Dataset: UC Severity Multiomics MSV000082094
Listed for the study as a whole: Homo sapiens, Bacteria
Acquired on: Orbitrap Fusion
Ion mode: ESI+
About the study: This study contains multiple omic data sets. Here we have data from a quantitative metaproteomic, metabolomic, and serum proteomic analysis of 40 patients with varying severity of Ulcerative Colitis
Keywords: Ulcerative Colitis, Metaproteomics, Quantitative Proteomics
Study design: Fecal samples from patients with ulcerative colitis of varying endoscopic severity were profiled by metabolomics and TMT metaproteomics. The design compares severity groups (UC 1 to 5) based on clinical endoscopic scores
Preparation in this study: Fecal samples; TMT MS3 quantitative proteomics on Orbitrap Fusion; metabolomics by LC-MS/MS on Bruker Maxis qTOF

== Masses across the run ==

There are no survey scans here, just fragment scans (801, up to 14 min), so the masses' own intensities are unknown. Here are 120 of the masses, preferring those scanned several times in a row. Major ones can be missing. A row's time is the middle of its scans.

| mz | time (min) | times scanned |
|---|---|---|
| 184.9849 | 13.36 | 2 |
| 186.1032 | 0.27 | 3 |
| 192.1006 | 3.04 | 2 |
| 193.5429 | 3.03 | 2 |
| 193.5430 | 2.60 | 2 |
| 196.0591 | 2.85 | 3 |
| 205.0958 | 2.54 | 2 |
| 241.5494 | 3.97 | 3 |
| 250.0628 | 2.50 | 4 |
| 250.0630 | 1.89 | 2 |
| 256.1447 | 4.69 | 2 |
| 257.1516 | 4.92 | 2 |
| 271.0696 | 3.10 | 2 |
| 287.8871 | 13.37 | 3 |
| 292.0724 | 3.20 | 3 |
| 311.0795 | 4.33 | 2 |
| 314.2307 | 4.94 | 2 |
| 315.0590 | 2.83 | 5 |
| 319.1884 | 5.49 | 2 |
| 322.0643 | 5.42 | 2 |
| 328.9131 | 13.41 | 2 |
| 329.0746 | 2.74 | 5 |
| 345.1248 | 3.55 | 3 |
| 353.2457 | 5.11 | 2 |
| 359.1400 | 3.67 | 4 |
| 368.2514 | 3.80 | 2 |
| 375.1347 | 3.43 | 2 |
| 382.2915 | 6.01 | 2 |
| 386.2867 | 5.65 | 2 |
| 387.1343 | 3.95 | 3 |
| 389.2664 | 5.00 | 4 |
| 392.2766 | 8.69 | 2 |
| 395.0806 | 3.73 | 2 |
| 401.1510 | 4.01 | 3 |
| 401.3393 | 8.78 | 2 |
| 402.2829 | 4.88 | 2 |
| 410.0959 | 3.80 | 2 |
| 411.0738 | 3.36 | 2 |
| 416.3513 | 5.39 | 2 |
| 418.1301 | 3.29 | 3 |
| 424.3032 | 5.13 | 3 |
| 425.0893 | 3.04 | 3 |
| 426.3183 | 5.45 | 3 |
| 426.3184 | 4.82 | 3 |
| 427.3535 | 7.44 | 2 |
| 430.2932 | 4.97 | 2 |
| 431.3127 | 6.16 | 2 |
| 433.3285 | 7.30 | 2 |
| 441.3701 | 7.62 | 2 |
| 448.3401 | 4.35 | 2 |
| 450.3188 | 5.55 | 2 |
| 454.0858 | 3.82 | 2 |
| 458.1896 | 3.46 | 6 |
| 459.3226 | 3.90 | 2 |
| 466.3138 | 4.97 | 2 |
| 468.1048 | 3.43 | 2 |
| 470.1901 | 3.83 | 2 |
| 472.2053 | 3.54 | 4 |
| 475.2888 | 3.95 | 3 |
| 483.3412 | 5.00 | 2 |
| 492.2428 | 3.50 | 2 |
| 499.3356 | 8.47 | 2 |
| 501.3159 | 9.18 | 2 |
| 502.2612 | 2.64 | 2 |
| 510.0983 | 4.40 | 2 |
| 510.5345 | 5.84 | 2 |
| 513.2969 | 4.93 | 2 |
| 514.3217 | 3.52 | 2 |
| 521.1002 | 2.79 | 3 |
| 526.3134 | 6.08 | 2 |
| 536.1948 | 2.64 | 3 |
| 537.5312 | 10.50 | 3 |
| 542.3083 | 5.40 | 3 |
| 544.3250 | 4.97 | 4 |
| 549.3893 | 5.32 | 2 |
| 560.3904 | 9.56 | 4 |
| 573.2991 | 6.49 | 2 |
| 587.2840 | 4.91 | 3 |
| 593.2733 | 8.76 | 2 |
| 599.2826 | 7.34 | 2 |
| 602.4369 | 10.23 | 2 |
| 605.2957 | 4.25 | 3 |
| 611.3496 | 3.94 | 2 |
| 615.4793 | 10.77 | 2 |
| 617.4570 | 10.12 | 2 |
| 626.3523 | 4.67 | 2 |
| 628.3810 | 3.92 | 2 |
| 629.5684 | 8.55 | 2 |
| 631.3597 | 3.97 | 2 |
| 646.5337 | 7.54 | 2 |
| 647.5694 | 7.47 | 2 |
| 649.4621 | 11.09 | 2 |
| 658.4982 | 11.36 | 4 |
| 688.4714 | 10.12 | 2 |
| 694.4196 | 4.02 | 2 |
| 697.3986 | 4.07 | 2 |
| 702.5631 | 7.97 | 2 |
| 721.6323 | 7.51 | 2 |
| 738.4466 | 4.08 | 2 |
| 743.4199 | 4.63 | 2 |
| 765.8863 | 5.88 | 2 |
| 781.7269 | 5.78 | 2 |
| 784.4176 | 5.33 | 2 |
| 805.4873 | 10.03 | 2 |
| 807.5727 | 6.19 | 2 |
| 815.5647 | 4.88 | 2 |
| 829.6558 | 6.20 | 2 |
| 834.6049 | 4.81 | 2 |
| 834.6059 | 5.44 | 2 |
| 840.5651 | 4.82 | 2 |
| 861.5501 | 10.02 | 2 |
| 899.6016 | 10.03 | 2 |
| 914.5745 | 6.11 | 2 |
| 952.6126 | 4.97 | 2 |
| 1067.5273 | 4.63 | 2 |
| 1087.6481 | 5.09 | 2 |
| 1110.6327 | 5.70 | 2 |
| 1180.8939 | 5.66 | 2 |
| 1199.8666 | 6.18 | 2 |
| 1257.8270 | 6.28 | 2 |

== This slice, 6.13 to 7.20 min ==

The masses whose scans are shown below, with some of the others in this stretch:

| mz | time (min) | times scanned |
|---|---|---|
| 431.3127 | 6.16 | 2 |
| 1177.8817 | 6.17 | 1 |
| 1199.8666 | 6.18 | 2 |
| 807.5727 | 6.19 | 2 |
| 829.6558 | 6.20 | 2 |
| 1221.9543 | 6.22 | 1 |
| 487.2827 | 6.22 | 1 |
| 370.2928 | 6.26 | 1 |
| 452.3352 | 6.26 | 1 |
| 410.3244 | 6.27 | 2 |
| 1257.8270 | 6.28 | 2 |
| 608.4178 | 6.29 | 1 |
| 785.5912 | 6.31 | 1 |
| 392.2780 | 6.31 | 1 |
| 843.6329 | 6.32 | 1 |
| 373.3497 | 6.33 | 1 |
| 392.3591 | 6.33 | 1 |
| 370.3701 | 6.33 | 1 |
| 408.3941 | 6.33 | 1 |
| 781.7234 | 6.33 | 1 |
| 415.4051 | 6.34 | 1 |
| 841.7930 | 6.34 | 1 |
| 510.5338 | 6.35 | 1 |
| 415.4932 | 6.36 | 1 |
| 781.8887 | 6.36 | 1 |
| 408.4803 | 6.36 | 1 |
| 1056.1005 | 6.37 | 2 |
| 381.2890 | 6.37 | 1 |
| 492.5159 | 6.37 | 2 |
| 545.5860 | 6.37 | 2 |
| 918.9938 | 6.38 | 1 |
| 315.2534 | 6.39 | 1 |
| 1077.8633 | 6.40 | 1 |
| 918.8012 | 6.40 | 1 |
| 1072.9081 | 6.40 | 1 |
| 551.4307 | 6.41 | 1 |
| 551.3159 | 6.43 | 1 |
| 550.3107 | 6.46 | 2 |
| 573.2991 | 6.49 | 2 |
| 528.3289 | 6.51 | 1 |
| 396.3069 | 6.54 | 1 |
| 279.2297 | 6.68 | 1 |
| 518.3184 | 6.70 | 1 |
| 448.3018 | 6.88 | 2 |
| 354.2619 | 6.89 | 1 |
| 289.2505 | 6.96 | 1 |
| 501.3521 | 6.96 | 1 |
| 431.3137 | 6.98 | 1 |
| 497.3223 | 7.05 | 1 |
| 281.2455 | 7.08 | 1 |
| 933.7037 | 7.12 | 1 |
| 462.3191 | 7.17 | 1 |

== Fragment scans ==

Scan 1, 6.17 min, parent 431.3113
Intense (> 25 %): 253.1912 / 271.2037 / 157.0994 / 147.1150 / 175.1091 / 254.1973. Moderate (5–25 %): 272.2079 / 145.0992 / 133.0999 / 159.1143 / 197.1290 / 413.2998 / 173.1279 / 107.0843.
Composition C27H43O4+; not identified further. A better scan would help confirm this. Much of the strong signal is not assigned to this ion.

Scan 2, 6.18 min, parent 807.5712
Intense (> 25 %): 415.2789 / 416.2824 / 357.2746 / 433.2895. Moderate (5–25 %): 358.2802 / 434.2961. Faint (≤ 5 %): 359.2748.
Composition C48H80NaO8+; not identified further. Class: Steroids and steroid derivatives.

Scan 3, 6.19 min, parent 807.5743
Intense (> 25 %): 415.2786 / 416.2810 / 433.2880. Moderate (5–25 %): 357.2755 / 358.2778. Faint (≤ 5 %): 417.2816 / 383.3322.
Composition C48H80NaO8+; not identified further. Class: Steroids and steroid derivatives.
Annotated peaks:
  415.2786 = C24H40NaO4+

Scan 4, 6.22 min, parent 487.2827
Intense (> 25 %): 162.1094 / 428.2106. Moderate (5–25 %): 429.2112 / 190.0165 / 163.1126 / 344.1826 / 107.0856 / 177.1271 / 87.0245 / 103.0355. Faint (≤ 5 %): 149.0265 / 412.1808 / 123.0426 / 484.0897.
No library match. No confident formula. Neutral losses: C3H9N to 428.2106. Low-mass fragments fit 107.0856 C8H11+.

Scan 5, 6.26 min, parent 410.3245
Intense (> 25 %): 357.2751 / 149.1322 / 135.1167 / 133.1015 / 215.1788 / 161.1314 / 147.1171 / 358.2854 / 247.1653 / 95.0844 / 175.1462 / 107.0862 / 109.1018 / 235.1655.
Composition C24H44NO4+; not identified further. Class: Steroids and steroid derivatives.
Annotated peaks:
  95.0844 = C7H11+
  107.0862 = C8H11+
  109.1018 = C8H13+
  133.1015 = C10H13+
  135.1167 = C10H15+
  147.1171 = C11H15+
  149.1322 = C11H17+
  161.1314 = C12H17+
  175.1462 = C13H19+
  215.1788 = C16H23+
  357.2751 = C24H37O2+

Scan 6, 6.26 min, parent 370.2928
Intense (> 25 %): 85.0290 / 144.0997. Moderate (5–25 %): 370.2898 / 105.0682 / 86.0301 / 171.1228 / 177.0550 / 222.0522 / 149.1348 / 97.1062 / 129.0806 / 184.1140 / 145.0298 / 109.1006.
Composition C21H40NO4+; not identified further.
Annotated peaks:
  85.0290 = C4H5O2+
  105.0682 = C8H9+
  109.1006 = C8H13+
  370.2898 = C21H40NO4+ (precursor)

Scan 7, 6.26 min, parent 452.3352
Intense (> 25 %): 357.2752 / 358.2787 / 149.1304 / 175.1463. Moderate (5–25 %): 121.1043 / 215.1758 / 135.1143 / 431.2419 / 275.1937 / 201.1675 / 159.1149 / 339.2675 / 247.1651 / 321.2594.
Ion C26H46NO5+, likely [M+NH4]+ of C26H42O5; structure open. Class: Steroids and steroid derivatives.
Annotated peaks:
  149.1304 = C11H17+
  159.1149 = C12H15+
  175.1463 = C13H19+
  321.2594 = C17H37O5+
  339.2675 = C24H35O+
  357.2752 = C24H37O2+
Structure candidates for C26H42O5 [M+NH4]+, most likely first:
  CC(=O)OC1CCC2(C)C(CCC3C2CC(O)C2(C)C(C(C)CCC(=O)O)CCC32)C1 (23%)
  CC(=O)OC1CCC2(C)C(C1)CC(O)C1C2CCC2(C)C(C(C)CCC(=O)O)CCC12 (13%)
  CC(=O)OC1CC2CC(O)CCC2(C)C2CCC3(C)C(C(C)CCC(=O)O)CCC3C12 (6%)
  CC(=O)OC1CCC2(C)C3CCC4(C)C(C(C)CCC(=O)O)CCC4C3CCC2(O)C1 (6%)
  CC(=O)OC1CC2C(CCC3CC(O)CCC32C)C2CCC(C(C)CCC(=O)O)C12C (5%)
  none of these (47%)

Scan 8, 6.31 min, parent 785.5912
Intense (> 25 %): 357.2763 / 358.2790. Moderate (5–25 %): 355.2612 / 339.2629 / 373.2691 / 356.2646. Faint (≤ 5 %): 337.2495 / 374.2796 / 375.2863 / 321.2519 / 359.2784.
Composition C48H81O8+; not identified further. Class: Steroids and steroid derivatives.
Annotated peaks:
  337.2495 = C24H33O+
  355.2612 = C24H35O2+
  357.2763 = C24H37O2+
  373.2691 = C24H37O3+

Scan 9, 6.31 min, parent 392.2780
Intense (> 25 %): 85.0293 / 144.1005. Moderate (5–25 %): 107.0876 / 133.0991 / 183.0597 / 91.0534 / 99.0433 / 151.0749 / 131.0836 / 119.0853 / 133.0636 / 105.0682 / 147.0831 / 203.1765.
Composition C23H38NO4+; not identified further. Class: Fatty Acyls.
Annotated peaks:
  85.0293 = C4H5O2+
  91.0534 = C7H7+
  99.0433 = C5H7O2+
  105.0682 = C8H9+
  119.0853 = C9H11+
  131.0836 = C10H11+
  133.0636 = C9H9O+
  133.0991 = C10H13+
  144.1005 = C7H14NO2+
  151.0749 = C9H11O2+

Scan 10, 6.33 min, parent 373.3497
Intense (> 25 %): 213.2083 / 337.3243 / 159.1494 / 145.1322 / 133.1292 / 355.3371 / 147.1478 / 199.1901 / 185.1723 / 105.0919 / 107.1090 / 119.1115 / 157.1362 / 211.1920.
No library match. No confident formula. Low-mass fragments fit 159.1494 C8H19N2O+, 147.1478 C7H19N2O+, 105.0919 C5H13O2+.

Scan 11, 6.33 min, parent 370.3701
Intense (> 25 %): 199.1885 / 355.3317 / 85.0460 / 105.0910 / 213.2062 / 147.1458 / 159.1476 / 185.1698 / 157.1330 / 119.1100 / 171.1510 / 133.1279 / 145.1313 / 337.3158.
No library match. No confident formula. Low-mass fragments fit 105.0910 C5H13O2+.

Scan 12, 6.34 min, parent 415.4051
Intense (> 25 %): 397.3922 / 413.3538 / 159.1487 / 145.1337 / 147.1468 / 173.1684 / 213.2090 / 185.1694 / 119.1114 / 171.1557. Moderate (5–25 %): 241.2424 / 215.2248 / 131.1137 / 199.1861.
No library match. No confident formula. Low-mass fragments fit 145.1337 C7H17N2O+.

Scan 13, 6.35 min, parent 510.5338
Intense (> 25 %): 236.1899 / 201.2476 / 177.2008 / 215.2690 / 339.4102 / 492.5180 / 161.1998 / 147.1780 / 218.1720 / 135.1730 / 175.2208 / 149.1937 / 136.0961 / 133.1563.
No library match. No confident formula. Low-mass fragments fit 136.0961 C5H14NO3+.

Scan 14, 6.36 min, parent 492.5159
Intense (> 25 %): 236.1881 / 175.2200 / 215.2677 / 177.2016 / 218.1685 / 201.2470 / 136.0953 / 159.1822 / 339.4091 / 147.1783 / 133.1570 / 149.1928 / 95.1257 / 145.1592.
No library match. No confident formula. Low-mass fragments fit 145.1592 C9H21O+, 136.0953 C5H14NO3+.

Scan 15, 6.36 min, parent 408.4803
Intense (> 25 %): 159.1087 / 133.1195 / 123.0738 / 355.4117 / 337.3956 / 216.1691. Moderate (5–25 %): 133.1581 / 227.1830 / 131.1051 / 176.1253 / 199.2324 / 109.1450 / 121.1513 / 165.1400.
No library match. No confident formula.

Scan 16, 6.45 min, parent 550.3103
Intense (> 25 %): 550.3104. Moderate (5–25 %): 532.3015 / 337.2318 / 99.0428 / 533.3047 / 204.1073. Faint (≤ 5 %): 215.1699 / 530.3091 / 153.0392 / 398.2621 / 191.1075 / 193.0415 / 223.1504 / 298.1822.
Ion C31H45NNaO6+, likely [M+Na]+ of C31H45NO6; structure open. A better scan would help confirm this.
Annotated peaks:
  99.0428 = C5H7O2+
  153.0392 = C4H9O6+
  337.2318 = C18H34NaO4+
  532.3015 = C31H43NNaO5+
  550.3104 = C31H45NNaO6+ (precursor)

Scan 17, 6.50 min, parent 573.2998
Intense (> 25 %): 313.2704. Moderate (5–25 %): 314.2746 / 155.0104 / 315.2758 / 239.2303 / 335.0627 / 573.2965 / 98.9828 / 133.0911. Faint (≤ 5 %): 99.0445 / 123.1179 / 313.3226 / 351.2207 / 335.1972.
Likely the lipid LPI 16:0 (C25H49O12P, [M+H]+).
Annotated peaks:
  98.9828 = H4O4P+
  99.0445 = C5H7O2+
  155.0104 = C3H8O5P+
  313.2704 = C19H37O3+
  335.1972 = C16H32O5P+
  573.2965 = C25H50O12P+ (precursor)

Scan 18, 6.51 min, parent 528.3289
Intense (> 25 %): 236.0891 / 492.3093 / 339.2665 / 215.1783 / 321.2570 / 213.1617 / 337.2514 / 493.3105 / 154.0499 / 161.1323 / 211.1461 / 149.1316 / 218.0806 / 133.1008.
Appears at about the same time as scan 16, and together they fit one molecule, C31H45NO6, as [M+Na]+ there and [M+H]+ here. The ion is then C31H46NO6+.
Annotated peaks:
  133.1008 = C10H13+
  149.1316 = C11H17+
  154.0499 = C7H8NO3+
  161.1323 = C12H17+
  211.1461 = C16H19+
  213.1617 = C16H21+
  215.1783 = C16H23+
  218.0806 = C12H12NO3+
  236.0891 = C12H14NO4+
  321.2570 = C24H33+
  337.2514 = C24H33O+
  339.2665 = C24H35O+
  492.3093 = C31H42NO4+
Structure candidates for C31H45NO6 [M+H]+, most likely first:
  CC(CCC(=O)Nc1ccc(O)c(C(=O)O)c1)C1CCC2C3CCC4CC(O)CCC4(C)C3CC(O)C12C (in silico) (18%)
  CC(CCC(=O)Nc1ccc(O)c(C(=O)O)c1)C1CCC2C3C(O)CC4CC(O)CCC4(C)C3CCC12C (6%)
  none of these (76%)

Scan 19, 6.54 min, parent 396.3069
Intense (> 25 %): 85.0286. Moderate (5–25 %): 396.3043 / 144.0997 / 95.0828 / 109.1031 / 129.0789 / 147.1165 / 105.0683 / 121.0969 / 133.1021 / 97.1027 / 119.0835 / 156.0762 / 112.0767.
Composition C23H42NO4+; not identified further. A better scan would help confirm this.
Annotated peaks:
  85.0286 = C4H5O2+
  105.0683 = C8H9+
  147.1165 = C11H15+
  396.3043 = C23H42NO4+ (precursor)

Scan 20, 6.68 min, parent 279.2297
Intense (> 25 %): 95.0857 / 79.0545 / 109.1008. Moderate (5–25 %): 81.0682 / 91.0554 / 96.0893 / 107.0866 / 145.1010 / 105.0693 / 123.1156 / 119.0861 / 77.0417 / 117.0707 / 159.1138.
Likely the lipid FA 18:3 (C18H30O2, [M+H]+).
Annotated peaks:
  79.0545 = C6H7+
  81.0682 = C6H9+
  95.0857 = C7H11+
  105.0693 = C8H9+
  109.1008 = C8H13+
  117.0707 = C9H9+
  119.0861 = C9H11+
  123.1156 = C9H15+
  145.1010 = C11H13+

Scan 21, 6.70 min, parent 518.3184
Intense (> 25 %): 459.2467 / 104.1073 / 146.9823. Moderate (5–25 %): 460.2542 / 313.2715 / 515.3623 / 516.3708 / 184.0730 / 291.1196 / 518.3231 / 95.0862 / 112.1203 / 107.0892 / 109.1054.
Likely the lipid LPC 16:0 (C24H50NO7P, [M+Na]+).
Annotated peaks:
  95.0862 = C7H11+
  104.1073 = C5H14NO+
  313.2715 = C19H37O3+
  459.2467 = C21H41NaO7P+
  518.3231 = C24H50NNaO7P+ (precursor)

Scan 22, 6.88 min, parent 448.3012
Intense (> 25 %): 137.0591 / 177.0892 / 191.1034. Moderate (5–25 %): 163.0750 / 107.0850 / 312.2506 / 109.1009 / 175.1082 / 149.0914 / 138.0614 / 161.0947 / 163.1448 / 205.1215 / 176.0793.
Ion formula probably C26H42NO5+.
Annotated peaks:
  107.0850 = C8H11+
  109.1009 = C8H13+
  137.0591 = C8H9O2+
  161.0947 = C11H13O+
  163.0750 = C10H11O2+
  177.0892 = C11H13O2+
  205.1215 = C13H17O2+
  312.2506 = C18H34NO3+

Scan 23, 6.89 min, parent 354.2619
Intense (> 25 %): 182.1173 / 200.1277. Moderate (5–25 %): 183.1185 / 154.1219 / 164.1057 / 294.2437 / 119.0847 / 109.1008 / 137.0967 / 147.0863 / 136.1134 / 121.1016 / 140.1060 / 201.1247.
Ion C20H36NO4+, likely [M+H]+ of C20H35NO4; structure open.
Annotated peaks:
  109.1008 = C8H13+
  119.0847 = C9H11+
  121.1016 = C9H13+
  137.0967 = C9H13O+
  140.1060 = C8H14NO+
  154.1219 = C9H16NO+
  164.1057 = C10H14NO+
  182.1173 = C10H16NO2+
  200.1277 = C10H18NO3+
  294.2437 = C18H32NO2+

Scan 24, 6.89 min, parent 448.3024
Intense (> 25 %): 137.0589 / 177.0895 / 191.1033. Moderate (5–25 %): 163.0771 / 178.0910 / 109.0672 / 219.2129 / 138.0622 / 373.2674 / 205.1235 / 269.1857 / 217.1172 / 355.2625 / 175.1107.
Composition C26H42NO5+; not identified further.
Annotated peaks:
  137.0589 = C8H9O2+
  175.1107 = C12H15O+
  177.0895 = C11H13O2+
  355.2625 = C24H35O2+

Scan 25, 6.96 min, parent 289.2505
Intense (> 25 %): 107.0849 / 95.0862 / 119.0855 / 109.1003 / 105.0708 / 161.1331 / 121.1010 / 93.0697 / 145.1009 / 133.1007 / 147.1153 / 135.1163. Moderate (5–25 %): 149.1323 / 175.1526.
Composition C20H33O+; not identified further. Class: Prenol lipids.
Annotated peaks:
  93.0697 = C7H9+
  95.0862 = C7H11+
  107.0849 = C8H11+
  109.1003 = C8H13+
  119.0855 = C9H11+
  121.1010 = C9H13+
  133.1007 = C10H13+
  135.1163 = C10H15+
  145.1009 = C11H13+
  147.1153 = C11H15+
  149.1323 = C11H17+
  161.1331 = C12H17+

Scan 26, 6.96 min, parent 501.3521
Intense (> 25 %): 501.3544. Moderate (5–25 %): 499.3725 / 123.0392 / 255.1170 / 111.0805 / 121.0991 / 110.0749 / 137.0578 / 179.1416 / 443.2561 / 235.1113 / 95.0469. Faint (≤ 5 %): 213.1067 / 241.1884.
Ion formula probably C29H50NaO5+. Another ion of the same compound would help confirm this.

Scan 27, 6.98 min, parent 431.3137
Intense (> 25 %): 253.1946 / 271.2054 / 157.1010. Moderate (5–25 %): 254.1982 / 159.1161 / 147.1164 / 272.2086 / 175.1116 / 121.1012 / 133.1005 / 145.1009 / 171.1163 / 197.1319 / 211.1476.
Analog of diosgenin (CC1CCC2(OC1)OC1CC3C4CC=C5CC(O)CCC5(C)C4CCC3(C)C1C2C); mass difference +15.9949, +O. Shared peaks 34, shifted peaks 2. Formula C27H42O4, [M+H]+. Reads as an extra oxygen (hydroxylated or oxidized form).
Annotated peaks:
  121.1012 = C9H13+
  133.1005 = C10H13+
  145.1009 = C11H13+
  147.1164 = C11H15+
  157.1010 = C12H13+
  159.1161 = C12H15+
  171.1163 = C13H15+
  175.1116 = C12H15O+
  197.1319 = C15H17+
  211.1476 = C16H19+
  253.1946 = C19H25+
  271.2054 = C19H27O+

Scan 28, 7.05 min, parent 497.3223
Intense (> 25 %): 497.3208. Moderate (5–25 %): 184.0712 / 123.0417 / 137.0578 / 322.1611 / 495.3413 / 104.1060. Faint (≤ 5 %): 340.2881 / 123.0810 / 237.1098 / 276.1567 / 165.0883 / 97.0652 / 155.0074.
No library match. No confident formula. Low-mass fragments fit 123.0810 C8H11O+, 104.1060 C5H14NO+, 97.0652 C6H9O+. Often a marker: 104.1060 (choline); isomers are possible.

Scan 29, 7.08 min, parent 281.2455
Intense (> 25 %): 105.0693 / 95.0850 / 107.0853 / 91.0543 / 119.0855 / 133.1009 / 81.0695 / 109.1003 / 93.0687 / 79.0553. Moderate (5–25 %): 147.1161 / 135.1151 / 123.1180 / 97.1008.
A weak lead: FA 18:2, C18H32O2, [M+H]+.
Annotated peaks:
  81.0695 = C6H9+
  91.0543 = C7H7+
  93.0687 = C7H9+
  95.0850 = C7H11+
  97.1008 = C7H13+
  105.0693 = C8H9+
  107.0853 = C8H11+
  109.1003 = C8H13+
  119.0855 = C9H11+
  133.1009 = C10H13+
  135.1151 = C10H15+
  147.1161 = C11H15+

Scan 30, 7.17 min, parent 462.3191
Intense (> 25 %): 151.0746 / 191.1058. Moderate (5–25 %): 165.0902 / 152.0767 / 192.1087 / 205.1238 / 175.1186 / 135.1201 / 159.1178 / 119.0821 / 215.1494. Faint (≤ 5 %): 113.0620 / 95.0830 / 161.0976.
Ion formula probably C27H44NO5+.
Annotated peaks:
  151.0746 = C9H11O2+
  165.0902 = C10H13O2+
  191.1058 = C12H15O2+

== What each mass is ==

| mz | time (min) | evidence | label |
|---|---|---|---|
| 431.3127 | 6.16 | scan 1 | probably C27H43O4+ (the spectrum may be mixed) |
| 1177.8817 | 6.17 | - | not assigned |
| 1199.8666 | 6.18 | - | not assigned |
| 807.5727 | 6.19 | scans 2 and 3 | C48H80NaO8+ |
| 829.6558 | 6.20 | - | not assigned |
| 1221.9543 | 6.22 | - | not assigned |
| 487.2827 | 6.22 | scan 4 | not assigned |
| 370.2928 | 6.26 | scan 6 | C21H40NO4+ |
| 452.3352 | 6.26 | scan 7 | probably C26H42O5 [M+NH4]+ |
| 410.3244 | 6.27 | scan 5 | C24H44NO4+ |
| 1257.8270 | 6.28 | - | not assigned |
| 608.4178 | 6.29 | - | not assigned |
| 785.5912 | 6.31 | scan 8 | C48H81O8+ |
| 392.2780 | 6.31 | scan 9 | C23H38NO4+ |
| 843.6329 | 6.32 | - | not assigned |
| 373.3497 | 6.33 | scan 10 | not assigned |
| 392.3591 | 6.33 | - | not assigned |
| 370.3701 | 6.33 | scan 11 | not assigned |
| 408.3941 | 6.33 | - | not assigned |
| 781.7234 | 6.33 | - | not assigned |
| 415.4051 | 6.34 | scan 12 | not assigned |
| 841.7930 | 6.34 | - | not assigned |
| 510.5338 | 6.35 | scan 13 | not assigned |
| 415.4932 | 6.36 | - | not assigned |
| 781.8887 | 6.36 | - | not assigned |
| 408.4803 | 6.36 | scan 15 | not assigned |
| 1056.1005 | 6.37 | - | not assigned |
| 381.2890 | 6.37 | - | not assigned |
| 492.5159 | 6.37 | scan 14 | not assigned |
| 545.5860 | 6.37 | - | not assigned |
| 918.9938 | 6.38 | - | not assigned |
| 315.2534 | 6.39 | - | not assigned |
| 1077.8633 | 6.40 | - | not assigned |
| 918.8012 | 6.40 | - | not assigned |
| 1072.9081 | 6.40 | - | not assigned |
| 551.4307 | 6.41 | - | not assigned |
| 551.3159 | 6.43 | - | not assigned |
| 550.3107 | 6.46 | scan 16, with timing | probably [M+Na]+ of the molecule that gives 528.3289 (C31H45NO6) |
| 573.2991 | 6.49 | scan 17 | likely LPI 16:0, C25H49O12P [M+H]+ |
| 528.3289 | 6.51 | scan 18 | probably C31H45NO6 [M+H]+ |
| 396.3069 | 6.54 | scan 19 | probably C23H42NO4+ |
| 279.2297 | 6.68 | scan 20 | likely FA 18:3, C18H30O2 [M+H]+ |
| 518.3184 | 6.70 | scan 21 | likely LPC 16:0, C24H50NO7P [M+Na]+ |
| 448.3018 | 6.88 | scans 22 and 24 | tentatively C26H42NO5+ |
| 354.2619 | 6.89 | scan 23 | probably C20H35NO4 [M+H]+ |
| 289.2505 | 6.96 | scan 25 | C20H33O+ |
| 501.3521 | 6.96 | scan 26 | tentatively C29H50NaO5+ |
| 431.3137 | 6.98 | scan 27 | probably C27H42O4 [M+H]+ |
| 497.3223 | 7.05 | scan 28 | not assigned |
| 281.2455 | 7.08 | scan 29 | tentatively FA 18:2, C18H32O2 [M+H]+ |
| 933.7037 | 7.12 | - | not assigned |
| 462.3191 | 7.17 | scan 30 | tentatively C27H44NO5+ |

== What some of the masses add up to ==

- At 6.51 min, 2 masses probably come from one molecule, C31H45NO6: 528.3289 [M+H]+ and 550.3107 [M+Na]+.